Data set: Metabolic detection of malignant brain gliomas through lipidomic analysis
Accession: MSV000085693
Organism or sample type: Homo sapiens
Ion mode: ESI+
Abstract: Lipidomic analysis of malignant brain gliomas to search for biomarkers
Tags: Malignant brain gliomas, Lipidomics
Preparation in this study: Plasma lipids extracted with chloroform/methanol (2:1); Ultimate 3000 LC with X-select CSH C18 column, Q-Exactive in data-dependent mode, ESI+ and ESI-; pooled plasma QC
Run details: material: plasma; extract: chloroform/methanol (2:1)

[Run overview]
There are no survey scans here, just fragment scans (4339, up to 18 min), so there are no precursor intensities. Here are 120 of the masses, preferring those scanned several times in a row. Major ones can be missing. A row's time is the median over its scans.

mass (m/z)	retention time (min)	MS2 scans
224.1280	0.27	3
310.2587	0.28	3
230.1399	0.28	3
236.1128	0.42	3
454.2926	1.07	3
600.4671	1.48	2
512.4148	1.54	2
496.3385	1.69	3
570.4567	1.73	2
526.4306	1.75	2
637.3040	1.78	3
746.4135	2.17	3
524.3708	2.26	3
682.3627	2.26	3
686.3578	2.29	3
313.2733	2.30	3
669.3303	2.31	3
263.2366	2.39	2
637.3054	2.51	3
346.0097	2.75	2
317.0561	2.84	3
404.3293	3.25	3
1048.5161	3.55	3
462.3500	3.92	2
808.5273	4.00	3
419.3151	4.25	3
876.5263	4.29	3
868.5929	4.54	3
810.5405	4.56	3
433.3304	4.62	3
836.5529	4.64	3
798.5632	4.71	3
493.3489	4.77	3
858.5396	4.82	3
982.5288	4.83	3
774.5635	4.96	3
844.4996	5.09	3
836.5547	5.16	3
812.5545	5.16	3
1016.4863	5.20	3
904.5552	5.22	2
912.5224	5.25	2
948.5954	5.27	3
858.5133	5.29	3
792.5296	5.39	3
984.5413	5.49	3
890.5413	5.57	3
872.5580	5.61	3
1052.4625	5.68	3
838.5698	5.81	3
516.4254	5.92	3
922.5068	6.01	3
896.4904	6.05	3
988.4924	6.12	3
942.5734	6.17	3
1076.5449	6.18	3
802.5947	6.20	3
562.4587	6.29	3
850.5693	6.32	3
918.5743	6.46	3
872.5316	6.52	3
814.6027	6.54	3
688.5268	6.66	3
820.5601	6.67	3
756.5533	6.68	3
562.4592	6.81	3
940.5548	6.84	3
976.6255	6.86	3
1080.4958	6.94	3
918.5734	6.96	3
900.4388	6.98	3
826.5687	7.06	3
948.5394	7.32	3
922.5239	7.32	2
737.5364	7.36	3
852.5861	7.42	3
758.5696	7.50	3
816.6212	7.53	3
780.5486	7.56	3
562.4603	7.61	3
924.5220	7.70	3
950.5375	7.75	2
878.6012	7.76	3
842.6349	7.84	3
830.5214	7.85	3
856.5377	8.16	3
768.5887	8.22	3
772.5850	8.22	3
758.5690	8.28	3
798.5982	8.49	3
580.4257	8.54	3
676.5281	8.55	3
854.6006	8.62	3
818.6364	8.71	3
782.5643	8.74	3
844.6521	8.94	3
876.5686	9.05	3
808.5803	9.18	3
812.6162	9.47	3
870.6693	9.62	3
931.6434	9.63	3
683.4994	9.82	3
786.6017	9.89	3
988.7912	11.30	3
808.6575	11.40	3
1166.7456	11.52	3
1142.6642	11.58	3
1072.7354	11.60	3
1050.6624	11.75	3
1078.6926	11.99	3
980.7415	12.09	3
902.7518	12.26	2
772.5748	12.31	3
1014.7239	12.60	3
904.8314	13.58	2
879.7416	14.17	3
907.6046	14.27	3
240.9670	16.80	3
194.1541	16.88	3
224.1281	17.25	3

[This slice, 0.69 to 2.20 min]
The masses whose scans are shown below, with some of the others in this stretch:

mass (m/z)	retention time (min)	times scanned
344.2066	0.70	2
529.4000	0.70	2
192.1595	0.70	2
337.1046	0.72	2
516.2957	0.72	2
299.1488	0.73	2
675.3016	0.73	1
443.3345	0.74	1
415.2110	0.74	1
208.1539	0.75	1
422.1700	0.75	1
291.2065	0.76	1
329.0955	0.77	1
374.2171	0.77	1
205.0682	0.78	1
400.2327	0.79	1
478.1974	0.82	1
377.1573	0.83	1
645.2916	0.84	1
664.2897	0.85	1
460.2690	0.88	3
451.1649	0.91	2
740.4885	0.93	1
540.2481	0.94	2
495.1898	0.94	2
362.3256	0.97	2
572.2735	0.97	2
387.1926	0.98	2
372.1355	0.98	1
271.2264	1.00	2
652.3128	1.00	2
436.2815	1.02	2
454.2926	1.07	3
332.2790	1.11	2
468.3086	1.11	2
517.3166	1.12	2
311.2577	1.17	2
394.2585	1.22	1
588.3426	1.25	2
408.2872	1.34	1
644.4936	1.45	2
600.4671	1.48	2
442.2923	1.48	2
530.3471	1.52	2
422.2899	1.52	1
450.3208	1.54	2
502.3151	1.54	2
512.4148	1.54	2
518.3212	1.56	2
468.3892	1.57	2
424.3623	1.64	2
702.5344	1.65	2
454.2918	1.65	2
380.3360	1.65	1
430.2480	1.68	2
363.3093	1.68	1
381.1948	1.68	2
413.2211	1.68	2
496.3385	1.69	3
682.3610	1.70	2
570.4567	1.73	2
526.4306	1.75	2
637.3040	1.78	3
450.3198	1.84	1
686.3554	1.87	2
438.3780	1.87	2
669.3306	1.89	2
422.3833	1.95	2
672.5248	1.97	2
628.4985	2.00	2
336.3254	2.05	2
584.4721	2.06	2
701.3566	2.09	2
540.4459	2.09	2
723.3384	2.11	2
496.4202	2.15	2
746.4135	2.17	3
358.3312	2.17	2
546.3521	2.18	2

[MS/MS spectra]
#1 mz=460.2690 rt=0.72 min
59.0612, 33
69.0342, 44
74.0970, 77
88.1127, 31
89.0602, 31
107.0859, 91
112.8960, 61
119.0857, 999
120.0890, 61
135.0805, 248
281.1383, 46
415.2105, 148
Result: Low-mass fragments fit 119.0857 C9H11+, 107.0859 C8H11+, 74.0970 C4H12N+. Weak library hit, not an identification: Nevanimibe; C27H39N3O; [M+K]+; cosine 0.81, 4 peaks.

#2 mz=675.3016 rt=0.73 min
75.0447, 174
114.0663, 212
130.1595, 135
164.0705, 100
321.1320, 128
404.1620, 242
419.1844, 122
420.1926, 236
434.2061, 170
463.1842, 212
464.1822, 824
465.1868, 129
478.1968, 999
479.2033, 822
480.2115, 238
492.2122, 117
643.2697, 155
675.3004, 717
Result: Low-mass fragments fit 130.1595 C8H20N+, 75.0447 C3H7O2+. Tentative formulas, best first: C37H47N4O4S2+ 0.17.

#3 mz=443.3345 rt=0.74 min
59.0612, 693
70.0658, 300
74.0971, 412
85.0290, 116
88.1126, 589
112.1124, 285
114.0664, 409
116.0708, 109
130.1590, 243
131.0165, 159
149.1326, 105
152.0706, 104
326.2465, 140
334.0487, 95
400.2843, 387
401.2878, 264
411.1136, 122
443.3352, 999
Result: Losses from the precursor: C3H6 to 401.2878. Low-mass fragments fit 149.1326 C11H17+, 130.1590 C8H20N+, 116.0708 C5H10NO2+, 112.1124 C7H14N+, 88.1126 C5H14N+, 85.0290 C4H5O2+, 74.0971 C4H12N+, 70.0658 C4H8N+, 59.0612 C2H7N2+. Often a marker: 70.0658 (proline immonium); isomers are possible.

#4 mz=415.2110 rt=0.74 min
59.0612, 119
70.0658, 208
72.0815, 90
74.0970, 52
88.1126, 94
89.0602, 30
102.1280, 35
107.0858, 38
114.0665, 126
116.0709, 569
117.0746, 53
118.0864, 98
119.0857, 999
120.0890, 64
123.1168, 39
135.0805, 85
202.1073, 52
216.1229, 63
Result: [M+NH4]+ of C19H28ClN3O4; a weak lead is CC(C)(C)C(NC(=O)C(CCCc1ccc(Cl)cc1)CC(=O)NO)C(N)=O or something close to it.
Peak assignments:
  216.1229 C10H18NO4+
  202.1073 C9H16NO4+
  135.0805 C9H11O+
  119.0857 C9H11+
  118.0864 C5H12NO2+
  116.0709 C5H10NO2+
  114.0665 C4H8N3O+
  88.1126 C5H14N+
  74.0970 C4H12N+
  72.0815 C4H10N+
  70.0658 C4H8N+
  59.0612 C2H7N2+
Candidates for C19H28ClN3O4 [M+NH4]+, with the chance of each:
  CC(C)(C)C(NC(=O)C(CCCc1ccc(Cl)cc1)CC(=O)NO)C(N)=O: 20%
  not listed: 80%

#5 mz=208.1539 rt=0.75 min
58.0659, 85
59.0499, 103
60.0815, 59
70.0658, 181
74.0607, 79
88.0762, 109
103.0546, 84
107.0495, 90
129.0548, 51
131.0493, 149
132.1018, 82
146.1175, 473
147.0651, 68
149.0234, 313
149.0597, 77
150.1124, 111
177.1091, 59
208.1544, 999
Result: Ion C9H22NO4+, likely [M+H]+ of C9H21NO4; structure open.
Peak assignments:
  208.1544 C9H22NO4+ precursor
  150.1124 C6H16NO3+
  146.1175 C7H16NO2+
  132.1018 C6H14NO2+
  107.0495 C7H7O+
  103.0546 C8H7+
  88.0762 C4H10NO+
  74.0607 C3H8NO+
  70.0658 C4H8N+
  60.0815 C3H10N+
  59.0499 C3H7O+
  58.0659 C3H8N+

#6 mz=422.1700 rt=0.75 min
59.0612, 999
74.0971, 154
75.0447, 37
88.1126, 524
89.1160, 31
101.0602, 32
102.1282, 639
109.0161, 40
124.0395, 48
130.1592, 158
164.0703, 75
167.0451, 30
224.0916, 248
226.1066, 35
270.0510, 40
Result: Low-mass fragments fit 130.1592 C8H20N+, 102.1282 C6H16N+, 88.1126 C5H14N+, 74.0971 C4H12N+, 59.0612 C2H7N2+. Tentative formulas, best first: C23H24N3O5+ 0.38.

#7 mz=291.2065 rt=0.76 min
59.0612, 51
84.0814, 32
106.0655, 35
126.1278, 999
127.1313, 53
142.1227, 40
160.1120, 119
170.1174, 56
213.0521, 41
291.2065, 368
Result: Ion C17H27N2O2+, likely [M+H]+ of C17H26N2O2; structure open.
Peak assignments:
  291.2065 C17H27N2O2+ precursor
  170.1174 C9H16NO2+
  160.1120 C11H14N+
  126.1278 C8H16N+
  59.0612 C2H7N2+

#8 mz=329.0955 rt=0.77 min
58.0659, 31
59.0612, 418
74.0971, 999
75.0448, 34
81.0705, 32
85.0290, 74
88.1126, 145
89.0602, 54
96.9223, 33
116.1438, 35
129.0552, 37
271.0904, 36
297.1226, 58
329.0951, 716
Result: Ion C11H18N2NaO8+, likely [M+Na]+ of C11H18N2O8; structure open. Likely class: Carboxylic acids and derivatives. This ion alone may not settle the call.
Peak assignments:
  329.0951 C11H18N2NaO8+ precursor
  89.0602 C4H9O2+
  88.1126 C5H14N+
  85.0290 C4H5O2+
  74.0971 C4H12N+
  59.0612 C2H7N2+

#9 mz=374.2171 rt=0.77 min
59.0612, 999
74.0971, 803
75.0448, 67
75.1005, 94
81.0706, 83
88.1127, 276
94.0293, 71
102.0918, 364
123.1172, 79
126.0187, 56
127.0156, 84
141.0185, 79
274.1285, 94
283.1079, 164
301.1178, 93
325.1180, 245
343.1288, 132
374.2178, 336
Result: Ion formula probably C18H32NO7+. This scan alone may not settle the call.

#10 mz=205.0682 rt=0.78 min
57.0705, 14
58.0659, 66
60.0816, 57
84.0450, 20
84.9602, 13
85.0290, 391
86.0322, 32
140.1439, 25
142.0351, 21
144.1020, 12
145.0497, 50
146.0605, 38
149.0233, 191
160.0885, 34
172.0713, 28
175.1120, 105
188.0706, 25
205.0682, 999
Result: [M+Na]+ of C6H14O6; a weak lead is Mannitol, OCC(O)C(O)C(O)C(O)CO or something close to it. The call may need more than this one scan.
Peak assignments:
  205.0682 C6H14NaO6+ precursor
  145.0497 C6H9O4+
  85.0290 C4H5O2+

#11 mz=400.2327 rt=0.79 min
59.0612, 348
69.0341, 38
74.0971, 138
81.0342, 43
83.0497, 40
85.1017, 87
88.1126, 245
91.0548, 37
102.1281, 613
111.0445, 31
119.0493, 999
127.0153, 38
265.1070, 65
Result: Ion formula probably C20H34NO7+. The call may need more than this one scan.
Peak assignments:
  119.0493 C8H7O+
  85.1017 C6H13+
  83.0497 C5H7O+
  81.0342 C5H5O+

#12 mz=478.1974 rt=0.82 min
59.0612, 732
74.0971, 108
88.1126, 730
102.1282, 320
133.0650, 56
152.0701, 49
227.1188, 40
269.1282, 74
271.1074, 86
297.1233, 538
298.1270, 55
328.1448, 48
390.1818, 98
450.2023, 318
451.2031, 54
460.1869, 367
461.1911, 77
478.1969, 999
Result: Losses from the precursor: H2O to 460.1869, CO to 450.2023. Tentative formulas, best first: C26H28N3O6+ 0.89. Top candidate: [M+H]+ of C26H27N3O6. Under C26H28N3O6+: peaks explained: 460.1869 C26H26N3O5+, 450.2023 C25H28N3O5+, 390.1818 C23H24N3O3+, 328.1448 C21H18N3O+, 297.1233 C17H17N2O3+, 271.1074 C15H15N2O3+, 269.1282 C16H17N2O2+, 227.1188 C14H15N2O+, 152.0701 C8H10NO2+, 133.0650 C9H9O+, 102.1282 C6H16N+, 88.1126 C5H14N+, 74.0971 C4H12N+, 59.0612 C2H7N2+.

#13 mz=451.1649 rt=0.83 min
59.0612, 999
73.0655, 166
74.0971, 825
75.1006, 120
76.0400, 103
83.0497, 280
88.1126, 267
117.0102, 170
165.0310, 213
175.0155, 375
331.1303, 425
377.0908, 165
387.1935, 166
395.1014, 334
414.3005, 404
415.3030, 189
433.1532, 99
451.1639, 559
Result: Low-mass fragments fit 88.1126 C5H14N+, 83.0497 C5H7O+, 76.0400 C2H6NO2+, 74.0971 C4H12N+, 73.0655 C4H9O+, 59.0612 C2H7N2+.

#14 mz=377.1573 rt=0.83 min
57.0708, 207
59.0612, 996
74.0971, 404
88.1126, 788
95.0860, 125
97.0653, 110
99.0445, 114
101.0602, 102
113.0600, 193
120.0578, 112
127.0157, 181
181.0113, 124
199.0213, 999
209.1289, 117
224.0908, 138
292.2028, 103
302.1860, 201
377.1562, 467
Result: Ion formula probably C18H26NaO7+. This ion alone may not settle the call.

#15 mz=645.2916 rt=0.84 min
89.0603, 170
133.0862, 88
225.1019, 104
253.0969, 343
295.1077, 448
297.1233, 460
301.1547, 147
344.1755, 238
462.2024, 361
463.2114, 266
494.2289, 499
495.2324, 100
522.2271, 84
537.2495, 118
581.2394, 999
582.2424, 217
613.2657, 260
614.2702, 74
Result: Ion C35H41N4O8+, likely [M+H]+ of C35H40N4O8; structure open.
Peak assignments:
  613.2657 C34H37N4O7+
  581.2394 C33H33N4O6+
  494.2289 C27H32N3O6+
  462.2024 C26H28N3O5+
  344.1755 C22H22N3O+
  301.1547 C17H21N2O3+
  297.1233 C17H17N2O3+
  295.1077 C17H15N2O3+
  253.0969 C15H13N2O2+
  225.1019 C14H13N2O+
Candidates for C35H40N4O8 [M+H]+, with the chance of each:
  C=CC1=C(C)C(=C(OC)c2[nH]c(C(OC)c3[nH]c(C=C4NC(=O)C(C)=C4C=C)c(C)c3CCC(=O)O)c(CCC(=O)O)c2C)NC1=O: 19%
  not listed: 81%

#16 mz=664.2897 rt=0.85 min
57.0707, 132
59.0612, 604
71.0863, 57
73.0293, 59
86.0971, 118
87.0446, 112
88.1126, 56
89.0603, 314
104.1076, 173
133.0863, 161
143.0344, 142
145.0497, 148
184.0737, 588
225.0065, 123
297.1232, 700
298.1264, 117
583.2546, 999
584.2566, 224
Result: Low-mass fragments fit 104.1076 C5H14NO+, 89.0603 C4H9O2+, 88.1126 C5H14N+, 87.0446 C4H7O2+, 86.0971 C5H12N+, 73.0293 C3H5O2+, 71.0863 C5H11+, 59.0612 C2H7N2+, 57.0707 C4H9+. Often a marker: 104.1076 (choline), 89.0603 (polyethylene glycol unit); isomers are possible.

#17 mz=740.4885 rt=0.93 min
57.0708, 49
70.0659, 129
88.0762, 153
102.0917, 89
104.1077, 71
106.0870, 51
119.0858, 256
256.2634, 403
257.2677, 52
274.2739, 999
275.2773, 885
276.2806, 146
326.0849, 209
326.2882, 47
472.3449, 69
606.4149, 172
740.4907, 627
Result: Low-mass fragments fit 119.0858 C9H11+, 106.0870 C4H12NO2+, 104.1077 C5H14NO+, 88.0762 C4H10NO+, 70.0659 C4H8N+.

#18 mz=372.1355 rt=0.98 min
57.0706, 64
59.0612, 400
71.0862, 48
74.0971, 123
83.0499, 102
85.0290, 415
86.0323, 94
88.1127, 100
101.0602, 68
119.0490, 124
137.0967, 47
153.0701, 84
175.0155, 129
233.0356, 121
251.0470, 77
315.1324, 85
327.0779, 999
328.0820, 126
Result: Losses from the precursor: C2H7N to 327.0779. Low-mass fragments fit 88.1127 C5H14N+, 85.0290 C4H5O2+, 83.0499 C5H7O+, 74.0971 C4H12N+, 59.0612 C2H7N2+, 57.0706 C4H9+. Tentative formulas, best first: C19H19FN3O4+ 0.29.

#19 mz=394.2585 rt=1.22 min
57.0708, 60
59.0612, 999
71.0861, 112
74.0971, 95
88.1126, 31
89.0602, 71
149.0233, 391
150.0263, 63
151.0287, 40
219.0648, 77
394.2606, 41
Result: Ion formula probably C22H36NO5+. Some main peaks are unassigned, so the spectrum may be mixed.

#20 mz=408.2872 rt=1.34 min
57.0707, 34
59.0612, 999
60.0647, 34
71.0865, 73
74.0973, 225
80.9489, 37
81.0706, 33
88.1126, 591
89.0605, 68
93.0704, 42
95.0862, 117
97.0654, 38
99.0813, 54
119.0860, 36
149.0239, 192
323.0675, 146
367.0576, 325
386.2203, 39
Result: Low-mass fragments fit 99.0813 C6H11O+, 95.0862 C7H11+, 89.0605 C4H9O2+, 88.1126 C5H14N+, 74.0973 C4H12N+, 71.0865 C5H11+, 59.0612 C2H7N2+.

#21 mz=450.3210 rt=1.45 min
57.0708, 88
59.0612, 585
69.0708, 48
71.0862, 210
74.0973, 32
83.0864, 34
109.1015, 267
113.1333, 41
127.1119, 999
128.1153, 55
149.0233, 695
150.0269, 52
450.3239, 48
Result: Ion formula probably C26H44NO5+. Likely class: Benzene and substituted derivatives.
Peak assignments:
  450.3239 C26H44NO5+ precursor
  149.0233 C8H5O3+
  127.1119 C8H15O+
  113.1333 C8H17+
  109.1015 C8H13+
  71.0862 C5H11+
  69.0708 C5H9+
  57.0708 C4H9+

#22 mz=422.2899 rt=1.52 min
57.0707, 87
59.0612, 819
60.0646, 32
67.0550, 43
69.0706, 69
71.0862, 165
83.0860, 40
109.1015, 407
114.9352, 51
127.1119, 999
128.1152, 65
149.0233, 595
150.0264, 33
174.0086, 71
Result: Ion formula C24H40NO5+; adduct and structure open.
Peak assignments:
  149.0233 C8H5O3+
  127.1119 C8H15O+
  109.1015 C8H13+
  83.0860 C6H11+
  71.0862 C5H11+
  69.0706 C5H9+
  67.0550 C5H7+
  57.0707 C4H9+
Candidates for C24H36O5 [M+NH4]+, with the chance of each:
  CCCCC(CC)COC(=O)c1ccccc1C(=O)OCC(CC)CCC(C)=O (in silico): 11%
  not listed: 89%

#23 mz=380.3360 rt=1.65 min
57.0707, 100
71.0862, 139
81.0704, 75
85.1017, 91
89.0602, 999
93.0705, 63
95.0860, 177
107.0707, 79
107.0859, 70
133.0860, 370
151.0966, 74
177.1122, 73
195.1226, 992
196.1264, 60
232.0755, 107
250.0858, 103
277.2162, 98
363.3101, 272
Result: [M+NH4]+ of C20H42O5; probably 3,6,9,12-Tetraoxatetracosan-1-ol, CCCCCCCCCCCCOCCOCCOCCOCCO or a near isomer. Likely class: Organooxygen compounds.
Peak assignments:
  363.3101 C20H43O5+
  195.1226 C8H19O5+
  151.0966 C6H15O4+
  107.0859 C8H11+
  107.0707 C4H11O3+
  95.0860 C7H11+
  93.0705 C7H9+
  85.1017 C6H13+
  81.0704 C6H9+
  71.0862 C5H11+
  57.0707 C4H9+

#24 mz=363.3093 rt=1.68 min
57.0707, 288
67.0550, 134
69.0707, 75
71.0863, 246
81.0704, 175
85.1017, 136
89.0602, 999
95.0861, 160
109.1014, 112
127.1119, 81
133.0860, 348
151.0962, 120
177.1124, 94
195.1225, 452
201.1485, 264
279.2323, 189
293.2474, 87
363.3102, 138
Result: Comes out with scan 23, and the two masses fit one molecule, C20H42O5, as [M+NH4]+ there and [M+H]+ here. That would make the ion C20H43O5+.
Peak assignments:
  363.3102 C20H43O5+ precursor
  293.2474 C19H33O2+
  279.2323 C18H31O2+
  195.1225 C8H19O5+
  151.0962 C6H15O4+
  127.1119 C8H15O+
  109.1014 C8H13+
  95.0861 C7H11+
  85.1017 C6H13+
  81.0704 C6H9+
  71.0863 C5H11+
  69.0707 C5H9+
  67.0550 C5H7+
  57.0707 C4H9+

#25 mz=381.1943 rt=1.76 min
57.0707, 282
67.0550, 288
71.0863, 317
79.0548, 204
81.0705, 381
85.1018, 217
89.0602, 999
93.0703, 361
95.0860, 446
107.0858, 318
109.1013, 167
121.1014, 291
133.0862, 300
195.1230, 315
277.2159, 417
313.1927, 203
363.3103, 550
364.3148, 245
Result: Low-mass fragments fit 121.1014 C9H13+, 109.1013 C8H13+, 107.0858 C8H11+, 95.0860 C7H11+, 93.0703 C7H9+, 89.0602 C4H9O2+, 85.1018 C6H13+, 81.0705 C6H9+, 79.0548 C6H7+, 71.0863 C5H11+, 67.0550 C5H7+, 57.0707 C4H9+. Often a marker: 89.0602 (polyethylene glycol unit); isomers are possible.

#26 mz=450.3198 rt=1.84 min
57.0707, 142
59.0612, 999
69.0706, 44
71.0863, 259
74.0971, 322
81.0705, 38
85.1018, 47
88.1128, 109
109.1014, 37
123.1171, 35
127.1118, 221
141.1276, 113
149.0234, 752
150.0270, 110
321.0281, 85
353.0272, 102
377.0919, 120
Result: Ion formula probably C26H44NO5+.
Peak assignments:
  149.0234 C8H5O3+
  141.1276 C9H17O+
  127.1118 C8H15O+
  85.1018 C6H13+
  71.0863 C5H11+
  69.0706 C5H9+
  57.0707 C4H9+

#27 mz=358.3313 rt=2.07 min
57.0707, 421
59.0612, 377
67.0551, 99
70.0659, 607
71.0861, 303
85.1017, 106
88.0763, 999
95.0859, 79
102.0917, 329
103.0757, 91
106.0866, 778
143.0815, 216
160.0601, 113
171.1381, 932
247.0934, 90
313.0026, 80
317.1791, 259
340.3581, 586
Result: Ion formula C21H44NO3+; adduct and structure open.
Peak assignments:
  171.1381 C10H19O2+
  103.0757 C5H11O2+
  95.0859 C7H11+
  85.1017 C6H13+
  71.0861 C5H11+
  67.0551 C5H7+
  57.0707 C4H9+

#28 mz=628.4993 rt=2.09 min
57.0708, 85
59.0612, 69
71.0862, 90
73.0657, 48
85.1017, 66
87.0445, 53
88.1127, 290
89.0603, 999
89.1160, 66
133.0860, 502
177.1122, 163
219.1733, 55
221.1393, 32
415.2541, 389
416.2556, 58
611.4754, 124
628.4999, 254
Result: Ion formula probably C32H70NO10+.
Peak assignments:
  628.4999 C32H70NO10+ precursor
  611.4754 C32H67O10+
  415.2541 C18H39O10+
  177.1122 C8H17O4+
  133.0860 C6H13O3+
  89.0603 C4H9O2+
  87.0445 C4H7O2+
  85.1017 C6H13+
  73.0657 C4H9O+
  71.0862 C5H11+
  57.0708 C4H9+

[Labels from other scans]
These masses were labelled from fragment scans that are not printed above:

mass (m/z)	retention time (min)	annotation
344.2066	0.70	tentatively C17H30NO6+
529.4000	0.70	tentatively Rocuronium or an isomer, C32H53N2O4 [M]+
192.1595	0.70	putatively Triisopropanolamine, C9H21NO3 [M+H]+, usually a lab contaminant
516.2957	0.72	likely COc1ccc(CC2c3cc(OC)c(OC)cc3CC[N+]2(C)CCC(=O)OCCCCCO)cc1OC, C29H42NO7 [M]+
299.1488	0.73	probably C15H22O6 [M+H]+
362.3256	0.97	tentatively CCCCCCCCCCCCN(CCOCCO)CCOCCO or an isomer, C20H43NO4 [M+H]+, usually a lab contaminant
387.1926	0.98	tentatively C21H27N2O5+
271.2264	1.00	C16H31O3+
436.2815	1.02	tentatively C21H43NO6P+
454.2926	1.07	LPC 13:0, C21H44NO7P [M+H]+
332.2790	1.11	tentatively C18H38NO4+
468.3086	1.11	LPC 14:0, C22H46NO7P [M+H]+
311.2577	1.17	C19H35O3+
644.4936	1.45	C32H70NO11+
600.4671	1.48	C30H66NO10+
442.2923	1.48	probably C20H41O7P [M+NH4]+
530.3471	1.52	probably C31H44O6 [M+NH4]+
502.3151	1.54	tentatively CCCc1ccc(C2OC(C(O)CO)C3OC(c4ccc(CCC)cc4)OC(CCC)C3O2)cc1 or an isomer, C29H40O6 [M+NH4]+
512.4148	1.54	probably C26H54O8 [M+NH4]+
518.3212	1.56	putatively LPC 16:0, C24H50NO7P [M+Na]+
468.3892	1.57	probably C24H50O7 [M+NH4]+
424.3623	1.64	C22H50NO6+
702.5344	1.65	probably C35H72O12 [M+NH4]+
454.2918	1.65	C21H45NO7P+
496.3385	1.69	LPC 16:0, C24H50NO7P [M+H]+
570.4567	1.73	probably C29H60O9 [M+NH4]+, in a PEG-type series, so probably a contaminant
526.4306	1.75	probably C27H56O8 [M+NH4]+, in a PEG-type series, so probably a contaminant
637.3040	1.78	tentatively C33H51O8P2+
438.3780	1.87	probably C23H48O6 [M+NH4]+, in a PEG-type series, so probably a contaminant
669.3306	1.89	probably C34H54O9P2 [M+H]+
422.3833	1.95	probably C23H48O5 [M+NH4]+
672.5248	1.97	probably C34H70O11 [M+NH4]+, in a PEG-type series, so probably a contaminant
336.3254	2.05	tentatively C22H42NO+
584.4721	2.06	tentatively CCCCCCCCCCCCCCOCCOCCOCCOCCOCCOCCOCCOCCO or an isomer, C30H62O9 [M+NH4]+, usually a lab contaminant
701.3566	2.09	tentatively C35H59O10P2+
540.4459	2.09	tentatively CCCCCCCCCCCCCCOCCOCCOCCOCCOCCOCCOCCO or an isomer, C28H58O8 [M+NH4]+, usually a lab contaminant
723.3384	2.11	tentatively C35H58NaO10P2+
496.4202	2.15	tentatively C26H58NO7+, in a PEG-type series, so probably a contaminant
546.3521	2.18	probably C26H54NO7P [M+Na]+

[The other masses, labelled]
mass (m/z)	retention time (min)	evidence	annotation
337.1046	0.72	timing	probably [M+K]+ of the molecule that gives 299.1488 (C15H22O6)
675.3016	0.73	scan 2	unassigned
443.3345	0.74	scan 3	unassigned
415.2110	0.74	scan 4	tentatively CC(C)(C)C(NC(=O)C(CCCc1ccc(Cl)cc1)CC(=O)NO)C(N)=O or an isomer, C19H28ClN3O4 [M+NH4]+
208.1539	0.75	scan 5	probably C9H21NO4 [M+H]+
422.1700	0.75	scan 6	unassigned
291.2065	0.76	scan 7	probably C17H26N2O2 [M+H]+
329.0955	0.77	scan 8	probably C11H18N2O8 [M+Na]+
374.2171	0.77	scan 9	tentatively C18H32NO7+
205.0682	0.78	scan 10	tentatively Mannitol or an isomer, C6H14O6 [M+Na]+
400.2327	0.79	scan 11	tentatively C20H34NO7+
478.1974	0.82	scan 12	unassigned
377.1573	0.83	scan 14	tentatively C18H26NaO7+
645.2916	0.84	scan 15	probably C35H40N4O8 [M+H]+
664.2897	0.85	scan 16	unassigned
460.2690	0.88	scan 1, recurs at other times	unassigned (perhaps background, or a peak's tail)
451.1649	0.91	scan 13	unassigned
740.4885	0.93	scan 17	unassigned
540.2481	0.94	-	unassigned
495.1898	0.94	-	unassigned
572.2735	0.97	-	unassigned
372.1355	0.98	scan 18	unassigned
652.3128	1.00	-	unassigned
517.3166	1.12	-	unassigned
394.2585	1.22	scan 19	tentatively C22H36NO5+ (the spectrum may be mixed)
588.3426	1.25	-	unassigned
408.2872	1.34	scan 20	unassigned
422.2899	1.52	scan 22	C24H40NO5+
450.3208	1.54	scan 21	tentatively C26H44NO5+
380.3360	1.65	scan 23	likely 3,6,9,12-Tetraoxatetracosan-1-ol or an isomer, C20H42O5 [M+NH4]+, usually a lab contaminant
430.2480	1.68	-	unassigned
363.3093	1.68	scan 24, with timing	probably [M+H]+ of the molecule that gives 380.3360 (likely 3,6,9,12-Tetraoxatetracosan-1-ol or an isomer), usually a lab contaminant
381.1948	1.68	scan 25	unassigned
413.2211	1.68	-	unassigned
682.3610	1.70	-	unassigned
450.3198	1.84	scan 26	tentatively C26H44NO5+
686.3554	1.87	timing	probably [M+NH4]+ of the molecule that gives 669.3306 (C34H54O9P2)
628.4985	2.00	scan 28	tentatively C32H70NO10+, in a PEG-type series, so probably a contaminant
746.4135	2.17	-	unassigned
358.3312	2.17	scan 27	C21H44NO3+

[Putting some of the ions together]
- At 0.73 min, 2 masses probably come from one molecule, C15H22O6: 299.1488 [M+H]+ and 337.1046 [M+K]+.
- At 1.65 min, 2 masses probably come from one molecule, likely 3,6,9,12-Tetraoxatetracosan-1-ol or an isomer (C20H42O5), usually a lab contaminant: 380.3360 [M+NH4]+ and 363.3093 [M+H]+.
- At 1.89 min, 2 masses probably come from one molecule, C34H54O9P2: 669.3306 [M+H]+ and 686.3554 [M+NH4]+.